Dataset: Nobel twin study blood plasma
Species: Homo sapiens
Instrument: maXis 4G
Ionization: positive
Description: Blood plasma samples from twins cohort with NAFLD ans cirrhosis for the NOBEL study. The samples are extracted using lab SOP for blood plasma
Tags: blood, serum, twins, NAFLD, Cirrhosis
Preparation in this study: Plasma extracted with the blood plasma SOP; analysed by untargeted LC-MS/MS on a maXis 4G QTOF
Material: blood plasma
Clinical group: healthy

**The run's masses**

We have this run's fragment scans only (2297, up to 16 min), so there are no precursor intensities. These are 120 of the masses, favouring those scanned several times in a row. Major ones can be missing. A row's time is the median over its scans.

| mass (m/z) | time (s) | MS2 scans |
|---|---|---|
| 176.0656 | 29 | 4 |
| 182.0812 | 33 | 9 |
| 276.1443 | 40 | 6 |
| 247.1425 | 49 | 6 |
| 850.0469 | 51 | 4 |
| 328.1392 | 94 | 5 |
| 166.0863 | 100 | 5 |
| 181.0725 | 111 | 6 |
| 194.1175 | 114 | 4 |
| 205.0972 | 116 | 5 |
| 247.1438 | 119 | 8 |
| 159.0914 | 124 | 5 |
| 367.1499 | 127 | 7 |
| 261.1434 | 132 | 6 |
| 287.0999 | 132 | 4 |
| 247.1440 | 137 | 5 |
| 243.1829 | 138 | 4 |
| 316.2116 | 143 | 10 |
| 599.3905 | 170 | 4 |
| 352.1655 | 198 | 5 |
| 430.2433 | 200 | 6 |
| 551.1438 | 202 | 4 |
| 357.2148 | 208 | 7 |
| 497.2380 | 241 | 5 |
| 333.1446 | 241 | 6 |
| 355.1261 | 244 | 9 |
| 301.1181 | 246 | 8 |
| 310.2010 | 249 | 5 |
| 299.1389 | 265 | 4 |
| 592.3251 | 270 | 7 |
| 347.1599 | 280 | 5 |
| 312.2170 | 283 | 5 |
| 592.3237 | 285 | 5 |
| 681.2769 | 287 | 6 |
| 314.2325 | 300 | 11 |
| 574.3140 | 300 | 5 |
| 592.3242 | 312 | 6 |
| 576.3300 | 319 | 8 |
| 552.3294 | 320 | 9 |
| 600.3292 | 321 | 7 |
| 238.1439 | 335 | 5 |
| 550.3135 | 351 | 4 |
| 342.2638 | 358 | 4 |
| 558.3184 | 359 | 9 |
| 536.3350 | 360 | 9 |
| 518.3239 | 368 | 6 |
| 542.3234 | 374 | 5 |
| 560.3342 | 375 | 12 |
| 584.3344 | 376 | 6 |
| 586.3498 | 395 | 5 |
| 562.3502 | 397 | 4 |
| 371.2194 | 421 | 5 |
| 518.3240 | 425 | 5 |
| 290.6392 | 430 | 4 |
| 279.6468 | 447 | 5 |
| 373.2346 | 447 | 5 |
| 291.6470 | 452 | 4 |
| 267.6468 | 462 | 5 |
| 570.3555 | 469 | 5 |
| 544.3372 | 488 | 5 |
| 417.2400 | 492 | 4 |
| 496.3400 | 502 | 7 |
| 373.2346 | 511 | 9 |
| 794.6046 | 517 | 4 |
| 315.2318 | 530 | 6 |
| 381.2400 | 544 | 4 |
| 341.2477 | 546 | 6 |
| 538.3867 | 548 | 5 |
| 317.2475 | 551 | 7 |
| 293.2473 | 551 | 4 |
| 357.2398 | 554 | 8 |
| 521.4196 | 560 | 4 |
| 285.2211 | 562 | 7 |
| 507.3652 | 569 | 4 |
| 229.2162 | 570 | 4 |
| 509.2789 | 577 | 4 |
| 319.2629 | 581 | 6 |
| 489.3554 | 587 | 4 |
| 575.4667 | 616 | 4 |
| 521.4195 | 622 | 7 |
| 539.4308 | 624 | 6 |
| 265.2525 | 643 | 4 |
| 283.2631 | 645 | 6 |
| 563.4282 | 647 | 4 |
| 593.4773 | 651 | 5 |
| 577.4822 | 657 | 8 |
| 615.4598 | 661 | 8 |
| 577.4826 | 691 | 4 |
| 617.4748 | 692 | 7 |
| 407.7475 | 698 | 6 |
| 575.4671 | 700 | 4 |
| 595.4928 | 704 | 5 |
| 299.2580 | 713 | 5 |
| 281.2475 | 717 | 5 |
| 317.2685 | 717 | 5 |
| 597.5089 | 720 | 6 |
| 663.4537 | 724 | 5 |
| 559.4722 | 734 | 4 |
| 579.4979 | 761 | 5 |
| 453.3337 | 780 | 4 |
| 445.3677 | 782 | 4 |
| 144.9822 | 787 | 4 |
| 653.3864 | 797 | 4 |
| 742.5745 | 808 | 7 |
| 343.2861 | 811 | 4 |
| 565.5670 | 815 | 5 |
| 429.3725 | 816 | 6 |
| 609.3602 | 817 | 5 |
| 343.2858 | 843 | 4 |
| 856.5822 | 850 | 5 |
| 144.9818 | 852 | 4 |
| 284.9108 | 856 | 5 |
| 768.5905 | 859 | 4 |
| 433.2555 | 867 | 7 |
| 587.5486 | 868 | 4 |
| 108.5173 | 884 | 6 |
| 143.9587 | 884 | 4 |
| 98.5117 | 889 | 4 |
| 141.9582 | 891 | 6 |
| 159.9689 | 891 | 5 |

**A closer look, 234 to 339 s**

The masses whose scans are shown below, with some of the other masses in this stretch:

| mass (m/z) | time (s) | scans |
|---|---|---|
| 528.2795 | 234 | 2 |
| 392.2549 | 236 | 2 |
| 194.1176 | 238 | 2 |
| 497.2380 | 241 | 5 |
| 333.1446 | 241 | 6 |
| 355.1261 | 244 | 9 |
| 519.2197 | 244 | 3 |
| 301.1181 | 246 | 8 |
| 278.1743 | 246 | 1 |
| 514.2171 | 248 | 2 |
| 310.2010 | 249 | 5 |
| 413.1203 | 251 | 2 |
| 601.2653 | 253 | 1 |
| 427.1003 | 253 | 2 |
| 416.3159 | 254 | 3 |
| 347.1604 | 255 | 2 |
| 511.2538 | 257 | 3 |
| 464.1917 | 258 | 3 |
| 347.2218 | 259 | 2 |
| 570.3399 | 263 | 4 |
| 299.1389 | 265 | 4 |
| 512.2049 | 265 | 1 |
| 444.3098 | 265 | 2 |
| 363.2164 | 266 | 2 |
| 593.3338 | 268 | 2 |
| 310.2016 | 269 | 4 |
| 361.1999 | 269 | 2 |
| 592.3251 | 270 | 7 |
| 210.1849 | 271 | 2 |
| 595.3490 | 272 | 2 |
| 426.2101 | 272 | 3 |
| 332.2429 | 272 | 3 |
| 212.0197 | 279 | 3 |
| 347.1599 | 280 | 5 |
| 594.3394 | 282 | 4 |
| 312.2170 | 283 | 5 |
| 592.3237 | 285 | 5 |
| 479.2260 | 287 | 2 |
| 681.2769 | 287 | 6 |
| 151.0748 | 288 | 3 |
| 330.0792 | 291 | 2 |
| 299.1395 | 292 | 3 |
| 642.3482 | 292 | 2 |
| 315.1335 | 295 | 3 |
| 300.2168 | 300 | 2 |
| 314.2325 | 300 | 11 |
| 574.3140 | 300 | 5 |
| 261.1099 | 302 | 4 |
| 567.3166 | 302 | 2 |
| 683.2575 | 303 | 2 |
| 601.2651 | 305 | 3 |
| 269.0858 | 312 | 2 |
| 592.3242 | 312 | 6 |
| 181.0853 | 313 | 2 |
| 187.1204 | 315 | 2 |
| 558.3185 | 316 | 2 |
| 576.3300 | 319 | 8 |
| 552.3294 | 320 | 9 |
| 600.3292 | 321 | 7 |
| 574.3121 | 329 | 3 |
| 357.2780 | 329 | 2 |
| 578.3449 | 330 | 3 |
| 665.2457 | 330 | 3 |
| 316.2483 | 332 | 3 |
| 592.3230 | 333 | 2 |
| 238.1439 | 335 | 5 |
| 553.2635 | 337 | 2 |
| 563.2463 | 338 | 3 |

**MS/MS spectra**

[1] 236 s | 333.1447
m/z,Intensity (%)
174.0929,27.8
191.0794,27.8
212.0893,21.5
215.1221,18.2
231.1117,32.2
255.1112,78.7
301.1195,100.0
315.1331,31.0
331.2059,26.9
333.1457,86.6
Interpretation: Losses from the precursor: H2O to 315.1331. No confident formula. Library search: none.

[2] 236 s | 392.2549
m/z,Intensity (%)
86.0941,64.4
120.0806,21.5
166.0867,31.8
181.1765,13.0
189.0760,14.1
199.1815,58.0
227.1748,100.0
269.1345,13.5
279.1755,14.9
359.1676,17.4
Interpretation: Tentative composition C21H34N3O4+.

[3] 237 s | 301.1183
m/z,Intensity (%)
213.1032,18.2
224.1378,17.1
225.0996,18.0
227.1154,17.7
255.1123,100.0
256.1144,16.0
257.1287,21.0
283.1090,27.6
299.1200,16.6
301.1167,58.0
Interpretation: Ion formula C16H17N2O4+; adduct and structure open.

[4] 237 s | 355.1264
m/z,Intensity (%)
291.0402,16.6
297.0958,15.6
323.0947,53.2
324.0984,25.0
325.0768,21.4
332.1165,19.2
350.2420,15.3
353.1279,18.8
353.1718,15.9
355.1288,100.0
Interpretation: No confident formula. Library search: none.

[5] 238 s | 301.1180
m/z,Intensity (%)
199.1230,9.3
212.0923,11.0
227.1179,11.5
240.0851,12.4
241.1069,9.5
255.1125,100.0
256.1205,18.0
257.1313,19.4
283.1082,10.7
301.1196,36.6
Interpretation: Likely formula C16H16N2O4 ([M+H]+, ion C16H17N2O4+).
Annotated peaks: 199.1230 = C13H15N2+; 227.1179 = C14H15N2O+ (loss of C2H2O3); 255.1125 = C15H15N2O2+ (loss of CH2O2); 256.1205 = C15H16N2O2+•; 301.1196 = precursor

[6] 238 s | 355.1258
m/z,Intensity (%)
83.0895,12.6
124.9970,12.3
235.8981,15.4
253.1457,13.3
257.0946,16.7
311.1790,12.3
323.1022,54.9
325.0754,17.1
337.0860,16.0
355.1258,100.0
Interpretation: Tentative composition C17H20N2NaO5+. This scan alone may not settle the call.

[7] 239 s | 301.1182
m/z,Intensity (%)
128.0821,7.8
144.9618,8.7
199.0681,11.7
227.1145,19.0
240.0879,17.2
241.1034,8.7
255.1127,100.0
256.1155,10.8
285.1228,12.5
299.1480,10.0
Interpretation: Losses from the precursor: CH2O2 to 255.1127. Ranked ion formulas (unconfirmed): C16H17N2O4+ 0.82. If right, neutral C16H16N2O4, [M+H]+. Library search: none.

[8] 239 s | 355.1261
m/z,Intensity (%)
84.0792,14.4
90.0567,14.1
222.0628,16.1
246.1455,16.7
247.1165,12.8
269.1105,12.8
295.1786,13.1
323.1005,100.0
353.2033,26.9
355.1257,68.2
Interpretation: Tentative composition C17H20N2NaO5+. This ion alone may not settle the call.

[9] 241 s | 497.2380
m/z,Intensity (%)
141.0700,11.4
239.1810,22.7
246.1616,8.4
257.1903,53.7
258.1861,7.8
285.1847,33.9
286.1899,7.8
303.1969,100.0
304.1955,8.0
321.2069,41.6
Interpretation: Ion formula C25H37O10+; adduct and structure open. This scan alone may not settle the call.

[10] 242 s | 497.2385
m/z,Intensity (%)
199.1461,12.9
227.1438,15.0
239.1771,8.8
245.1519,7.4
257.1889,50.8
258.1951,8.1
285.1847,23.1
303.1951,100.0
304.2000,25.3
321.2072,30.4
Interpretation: Ion formula C25H37O10+; adduct and structure open. This scan alone may not settle the call.
Annotated peaks: 245.1519 = C16H21O2+; 257.1889 = C18H25O+; 285.1847 = C19H25O2+; 303.1951 = C19H27O3+

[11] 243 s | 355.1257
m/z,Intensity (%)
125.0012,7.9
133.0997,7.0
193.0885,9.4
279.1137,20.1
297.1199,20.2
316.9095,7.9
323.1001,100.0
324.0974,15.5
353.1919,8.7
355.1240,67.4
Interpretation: Tentative composition C17H20N2NaO5+. This scan alone may not settle the call.
Annotated peaks: 297.1199 = C15H18N2NaO3+ (loss of C2H2O2); 323.1001 = C16H16N2NaO4+ (loss of CH4O); 355.1240 = precursor

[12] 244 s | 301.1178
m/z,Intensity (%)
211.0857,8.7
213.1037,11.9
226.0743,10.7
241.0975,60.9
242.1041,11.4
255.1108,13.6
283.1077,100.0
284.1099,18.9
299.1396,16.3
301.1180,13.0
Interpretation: Likely formula C16H16N2O4 ([M+H]+, ion C16H17N2O4+).

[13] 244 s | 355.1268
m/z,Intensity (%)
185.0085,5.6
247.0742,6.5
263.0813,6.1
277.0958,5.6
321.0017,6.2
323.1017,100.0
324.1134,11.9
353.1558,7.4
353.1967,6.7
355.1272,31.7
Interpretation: Ion formula C17H20N2NaO5+; adduct and structure open. This ion alone may not settle the call.

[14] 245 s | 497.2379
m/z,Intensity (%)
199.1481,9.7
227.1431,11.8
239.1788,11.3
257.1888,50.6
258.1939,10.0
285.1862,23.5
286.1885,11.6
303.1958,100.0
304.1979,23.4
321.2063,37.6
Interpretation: Likely formula C25H36O10 ([M+H]+, ion C25H37O10+).

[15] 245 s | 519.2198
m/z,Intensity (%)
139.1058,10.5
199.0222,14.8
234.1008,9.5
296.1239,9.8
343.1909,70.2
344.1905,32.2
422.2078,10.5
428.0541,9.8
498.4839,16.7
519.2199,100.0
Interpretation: Comes out with scan 14, and together they fit one molecule, C25H36O10, as [M+H]+ there and [M+Na]+ here. That would make the ion C25H36NaO10+.

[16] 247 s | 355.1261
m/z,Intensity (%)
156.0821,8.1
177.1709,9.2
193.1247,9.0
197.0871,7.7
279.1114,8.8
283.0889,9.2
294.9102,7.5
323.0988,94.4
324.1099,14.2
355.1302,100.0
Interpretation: Losses from the precursor: CH4O to 323.0988. No confident formula. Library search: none.

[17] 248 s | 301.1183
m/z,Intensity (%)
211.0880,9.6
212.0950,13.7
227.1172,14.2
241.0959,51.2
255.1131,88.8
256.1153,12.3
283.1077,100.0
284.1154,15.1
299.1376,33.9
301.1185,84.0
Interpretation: Likely formula C16H16N2O4 ([M+H]+, ion C16H17N2O4+).
Annotated peaks: 227.1172 = C14H15N2O+ (loss of C2H2O3); 241.0959 = C14H13N2O2+ (loss of C2H4O2); 283.1077 = C16H15N2O3+ (loss of H2O); 284.1154 = C16H16N2O3+•; 301.1185 = precursor

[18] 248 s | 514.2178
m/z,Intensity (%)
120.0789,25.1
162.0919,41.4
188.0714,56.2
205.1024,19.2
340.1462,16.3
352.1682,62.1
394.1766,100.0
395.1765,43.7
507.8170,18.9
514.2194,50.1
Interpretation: Tentative composition C26H32N3O8+. This scan alone may not settle the call.

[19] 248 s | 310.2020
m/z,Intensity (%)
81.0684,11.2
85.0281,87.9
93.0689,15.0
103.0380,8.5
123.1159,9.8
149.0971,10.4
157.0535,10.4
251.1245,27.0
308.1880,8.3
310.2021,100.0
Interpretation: Ion formula C17H28NO4+; adduct and structure open. This scan alone may not settle the call.
Annotated peaks: 85.0281 = C4H5O2+; 93.0689 = C7H9+; 103.0380 = C4H7O3+; 123.1159 = C9H15+; 310.2021 = precursor

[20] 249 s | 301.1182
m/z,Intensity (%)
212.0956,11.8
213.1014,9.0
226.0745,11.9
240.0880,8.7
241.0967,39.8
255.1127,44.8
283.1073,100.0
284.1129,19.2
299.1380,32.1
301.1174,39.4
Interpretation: Likely formula C16H16N2O4 ([M+H]+, ion C16H17N2O4+).
Annotated peaks: 213.1014 = C13H13N2O+ (loss of C3H4O3); 241.0967 = C14H13N2O2+ (loss of C2H4O2); 255.1127 = C15H15N2O2+ (loss of CH2O2); 283.1073 = C16H15N2O3+ (loss of H2O); 301.1174 = precursor

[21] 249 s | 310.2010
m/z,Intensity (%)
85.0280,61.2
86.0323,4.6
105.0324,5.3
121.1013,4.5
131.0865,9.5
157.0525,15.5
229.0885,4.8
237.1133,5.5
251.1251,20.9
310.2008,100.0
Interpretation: Likely formula C17H27NO4 ([M+H]+, ion C17H28NO4+). Likely class: Fatty Acyls.
Annotated peaks: 85.0280 = C4H5O2+; 105.0324 = C7H5O+; 121.1013 = C9H13+; 157.0525 = C10H7NO+•; 310.2008 = precursor

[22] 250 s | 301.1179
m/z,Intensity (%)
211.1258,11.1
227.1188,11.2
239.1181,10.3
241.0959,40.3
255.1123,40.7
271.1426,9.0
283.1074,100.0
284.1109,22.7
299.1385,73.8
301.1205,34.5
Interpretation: Ion formula C16H17N2O4+; adduct and structure open. This scan alone may not settle the call.
Annotated peaks: 239.1181 = C15H15N2O+ (loss of CH2O3); 241.0959 = C14H13N2O2+ (loss of C2H4O2); 255.1123 = C15H15N2O2+ (loss of CH2O2); 283.1074 = C16H15N2O3+ (loss of H2O); 301.1205 = precursor

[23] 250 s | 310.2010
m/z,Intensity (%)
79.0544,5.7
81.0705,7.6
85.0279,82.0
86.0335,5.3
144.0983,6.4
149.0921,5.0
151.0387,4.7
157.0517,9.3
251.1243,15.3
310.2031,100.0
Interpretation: Low-mass fragments fit 85.0279 C4H5O2+, 79.0544 C6H7+. Ranked ion formulas (unconfirmed): C17H28NO4+ 0.40. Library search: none.

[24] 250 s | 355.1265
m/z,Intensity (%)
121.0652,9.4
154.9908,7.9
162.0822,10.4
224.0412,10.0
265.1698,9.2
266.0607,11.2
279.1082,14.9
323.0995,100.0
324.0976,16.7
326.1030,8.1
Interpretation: Likely formula C17H20N2O5 ([M+Na]+, ion C17H20N2NaO5+). This ion alone may not settle the call.
Annotated peaks: 121.0652 = C8H9O+; 323.0995 = C16H16N2NaO4+ (loss of CH4O)

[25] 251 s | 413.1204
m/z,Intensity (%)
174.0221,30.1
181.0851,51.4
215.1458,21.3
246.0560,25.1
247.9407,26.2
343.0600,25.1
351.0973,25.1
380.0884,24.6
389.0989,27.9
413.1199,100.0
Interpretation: Tentative composition C20H22NaO8+. Much of the strong signal is not assigned to this ion.

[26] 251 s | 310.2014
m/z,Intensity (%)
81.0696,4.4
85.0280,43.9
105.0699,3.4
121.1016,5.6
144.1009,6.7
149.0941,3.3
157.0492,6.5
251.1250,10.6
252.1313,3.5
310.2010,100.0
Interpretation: Tentatively the lipid CAR 10:3 (C17H27NO4, [M+H]+).
Annotated peaks: 81.0696 = C6H9+; 85.0280 = C4H5O2+; 105.0699 = C8H9+; 121.1016 = C9H13+; 144.1009 = C7H14NO2+; 157.0492 = C7H9O4+; 310.2010 = precursor

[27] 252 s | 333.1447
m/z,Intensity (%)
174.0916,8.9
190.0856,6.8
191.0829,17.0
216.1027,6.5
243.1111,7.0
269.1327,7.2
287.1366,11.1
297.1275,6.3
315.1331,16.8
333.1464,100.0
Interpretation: Elutes with scan 24, and the two masses fit one molecule, C17H20N2O5, as [M+Na]+ there and [M+H]+ here. Going by this scan only: Losses from the precursor: H2O to 315.1331. No confident formula. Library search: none.

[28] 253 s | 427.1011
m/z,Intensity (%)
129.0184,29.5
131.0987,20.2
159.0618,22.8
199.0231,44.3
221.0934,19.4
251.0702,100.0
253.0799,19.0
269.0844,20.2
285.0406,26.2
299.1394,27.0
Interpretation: Tentative composition C20H20NaO9+. This ion alone may not settle the call.

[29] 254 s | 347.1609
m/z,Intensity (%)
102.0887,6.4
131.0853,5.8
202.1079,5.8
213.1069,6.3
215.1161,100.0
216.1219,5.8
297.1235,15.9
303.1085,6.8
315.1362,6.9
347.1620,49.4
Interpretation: Tentative composition C18H23N2O5+. This scan alone may not settle the call.

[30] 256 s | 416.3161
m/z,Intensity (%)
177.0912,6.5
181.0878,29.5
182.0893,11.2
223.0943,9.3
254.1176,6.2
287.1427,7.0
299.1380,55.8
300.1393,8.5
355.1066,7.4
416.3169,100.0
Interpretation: No confident formula. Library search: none.

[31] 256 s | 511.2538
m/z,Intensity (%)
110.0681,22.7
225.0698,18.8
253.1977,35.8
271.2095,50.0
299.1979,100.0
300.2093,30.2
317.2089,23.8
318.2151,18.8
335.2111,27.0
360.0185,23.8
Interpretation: Ion formula C26H39O10+; adduct and structure open. This scan alone may not settle the call. Much of the strong signal is not assigned to this ion.

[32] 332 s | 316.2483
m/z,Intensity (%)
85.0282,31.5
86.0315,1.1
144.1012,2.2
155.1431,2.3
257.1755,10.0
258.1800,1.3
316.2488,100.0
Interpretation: Fragments are those of a acylcarnitine. Mass fits CAR 10:0, C17H33NO4, as [M+H]+.
Annotated peaks: 85.0282 = C4H5O2+; 144.1012 = C7H14NO2+; 155.1431 = C10H19O+; 316.2488 = precursor

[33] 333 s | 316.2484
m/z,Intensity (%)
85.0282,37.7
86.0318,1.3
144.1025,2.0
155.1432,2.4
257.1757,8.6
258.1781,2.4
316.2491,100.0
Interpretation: acylcarnitine; CAR 10:0; C17H33NO4; [M+H]+.
Annotated peaks: 85.0282 = C4H5O2+; 155.1432 = C10H19O+; 316.2491 = precursor

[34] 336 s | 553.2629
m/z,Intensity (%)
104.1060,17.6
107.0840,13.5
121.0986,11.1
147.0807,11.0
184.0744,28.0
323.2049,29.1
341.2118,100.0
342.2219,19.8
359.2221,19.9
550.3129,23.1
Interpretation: Tentative composition C28H41O11+.

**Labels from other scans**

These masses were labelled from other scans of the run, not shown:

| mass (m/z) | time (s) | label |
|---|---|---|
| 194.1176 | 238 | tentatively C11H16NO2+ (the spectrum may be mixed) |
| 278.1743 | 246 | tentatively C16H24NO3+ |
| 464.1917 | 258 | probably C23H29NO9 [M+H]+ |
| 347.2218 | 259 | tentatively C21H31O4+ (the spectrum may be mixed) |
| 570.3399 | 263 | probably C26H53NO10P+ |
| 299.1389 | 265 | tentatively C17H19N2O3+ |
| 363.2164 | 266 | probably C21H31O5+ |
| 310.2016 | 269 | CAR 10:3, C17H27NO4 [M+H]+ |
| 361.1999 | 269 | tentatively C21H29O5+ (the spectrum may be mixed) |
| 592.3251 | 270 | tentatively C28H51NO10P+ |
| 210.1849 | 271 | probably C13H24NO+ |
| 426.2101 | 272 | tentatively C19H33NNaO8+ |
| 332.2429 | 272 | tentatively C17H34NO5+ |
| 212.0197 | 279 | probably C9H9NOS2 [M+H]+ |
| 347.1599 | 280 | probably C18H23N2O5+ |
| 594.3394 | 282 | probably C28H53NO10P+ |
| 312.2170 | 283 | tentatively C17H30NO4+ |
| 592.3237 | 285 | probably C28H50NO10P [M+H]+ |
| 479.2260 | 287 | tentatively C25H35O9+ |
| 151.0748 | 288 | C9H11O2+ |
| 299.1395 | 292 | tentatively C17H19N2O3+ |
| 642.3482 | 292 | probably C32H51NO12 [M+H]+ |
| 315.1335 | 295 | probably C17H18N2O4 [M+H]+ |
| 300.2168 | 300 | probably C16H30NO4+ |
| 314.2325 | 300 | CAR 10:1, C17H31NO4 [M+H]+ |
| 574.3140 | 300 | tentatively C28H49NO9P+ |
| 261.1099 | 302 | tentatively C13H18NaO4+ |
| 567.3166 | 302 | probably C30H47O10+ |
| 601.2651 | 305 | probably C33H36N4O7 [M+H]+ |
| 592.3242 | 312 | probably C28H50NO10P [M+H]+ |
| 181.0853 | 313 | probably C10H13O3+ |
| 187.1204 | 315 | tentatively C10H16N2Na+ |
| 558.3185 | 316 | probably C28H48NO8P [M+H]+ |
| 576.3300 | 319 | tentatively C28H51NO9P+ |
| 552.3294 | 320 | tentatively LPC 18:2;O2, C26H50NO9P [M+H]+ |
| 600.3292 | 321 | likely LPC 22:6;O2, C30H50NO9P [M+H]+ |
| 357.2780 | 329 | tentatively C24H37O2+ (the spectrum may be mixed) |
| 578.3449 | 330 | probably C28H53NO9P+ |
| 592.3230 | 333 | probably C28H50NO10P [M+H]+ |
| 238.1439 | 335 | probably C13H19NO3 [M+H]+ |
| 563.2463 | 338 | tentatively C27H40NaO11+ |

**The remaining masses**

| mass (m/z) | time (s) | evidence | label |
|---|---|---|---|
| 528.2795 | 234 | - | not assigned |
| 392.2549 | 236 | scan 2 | tentatively C21H34N3O4+ |
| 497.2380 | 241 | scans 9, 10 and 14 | probably C25H36O10 [M+H]+ |
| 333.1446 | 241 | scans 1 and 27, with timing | probably [M+H]+ of the molecule that gives 355.1261 (C17H20N2O5) |
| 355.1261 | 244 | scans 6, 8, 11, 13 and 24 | probably C17H20N2O5 [M+Na]+ |
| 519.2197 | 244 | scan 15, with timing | probably [M+Na]+ of the molecule that gives 497.2380 (C25H36O10) |
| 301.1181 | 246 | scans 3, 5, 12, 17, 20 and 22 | probably C16H16N2O4 [M+H]+ |
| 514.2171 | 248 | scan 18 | tentatively C26H32N3O8+ |
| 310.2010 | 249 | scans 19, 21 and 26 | tentatively CAR 10:3, C17H27NO4 [M+H]+ |
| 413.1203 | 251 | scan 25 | tentatively C20H22NaO8+ (the spectrum may be mixed) |
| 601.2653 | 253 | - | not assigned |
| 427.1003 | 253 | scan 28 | tentatively C20H20NaO9+ |
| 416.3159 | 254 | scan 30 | not assigned |
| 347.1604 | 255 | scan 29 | tentatively C18H23N2O5+ |
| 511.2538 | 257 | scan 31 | probably C26H39O10+ (the spectrum may be mixed) |
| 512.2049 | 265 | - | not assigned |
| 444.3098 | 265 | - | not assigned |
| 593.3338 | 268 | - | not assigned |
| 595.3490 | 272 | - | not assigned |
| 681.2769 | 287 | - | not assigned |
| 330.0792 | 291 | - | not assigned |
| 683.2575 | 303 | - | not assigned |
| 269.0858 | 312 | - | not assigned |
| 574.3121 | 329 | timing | probably [M+H-H2O]+ of the molecule that gives 592.3230 (C28H50NO10P) |
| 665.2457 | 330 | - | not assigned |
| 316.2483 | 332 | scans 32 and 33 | CAR 10:0, C17H33NO4 [M+H]+ |
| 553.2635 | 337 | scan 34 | tentatively C28H41O11+ |

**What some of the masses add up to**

- At 241 s, 2 masses probably come from one molecule, C25H36O10: 497.2380 [M+H]+ and 519.2197 [M+Na]+.
- At 244 s, 2 masses probably come from one molecule, C17H20N2O5: 355.1261 [M+Na]+ and 333.1446 [M+H]+.
- At 333 s, 2 masses probably come from one molecule, C28H50NO10P: 592.3230 [M+H]+ and 574.3121 [M+H-H2O]+.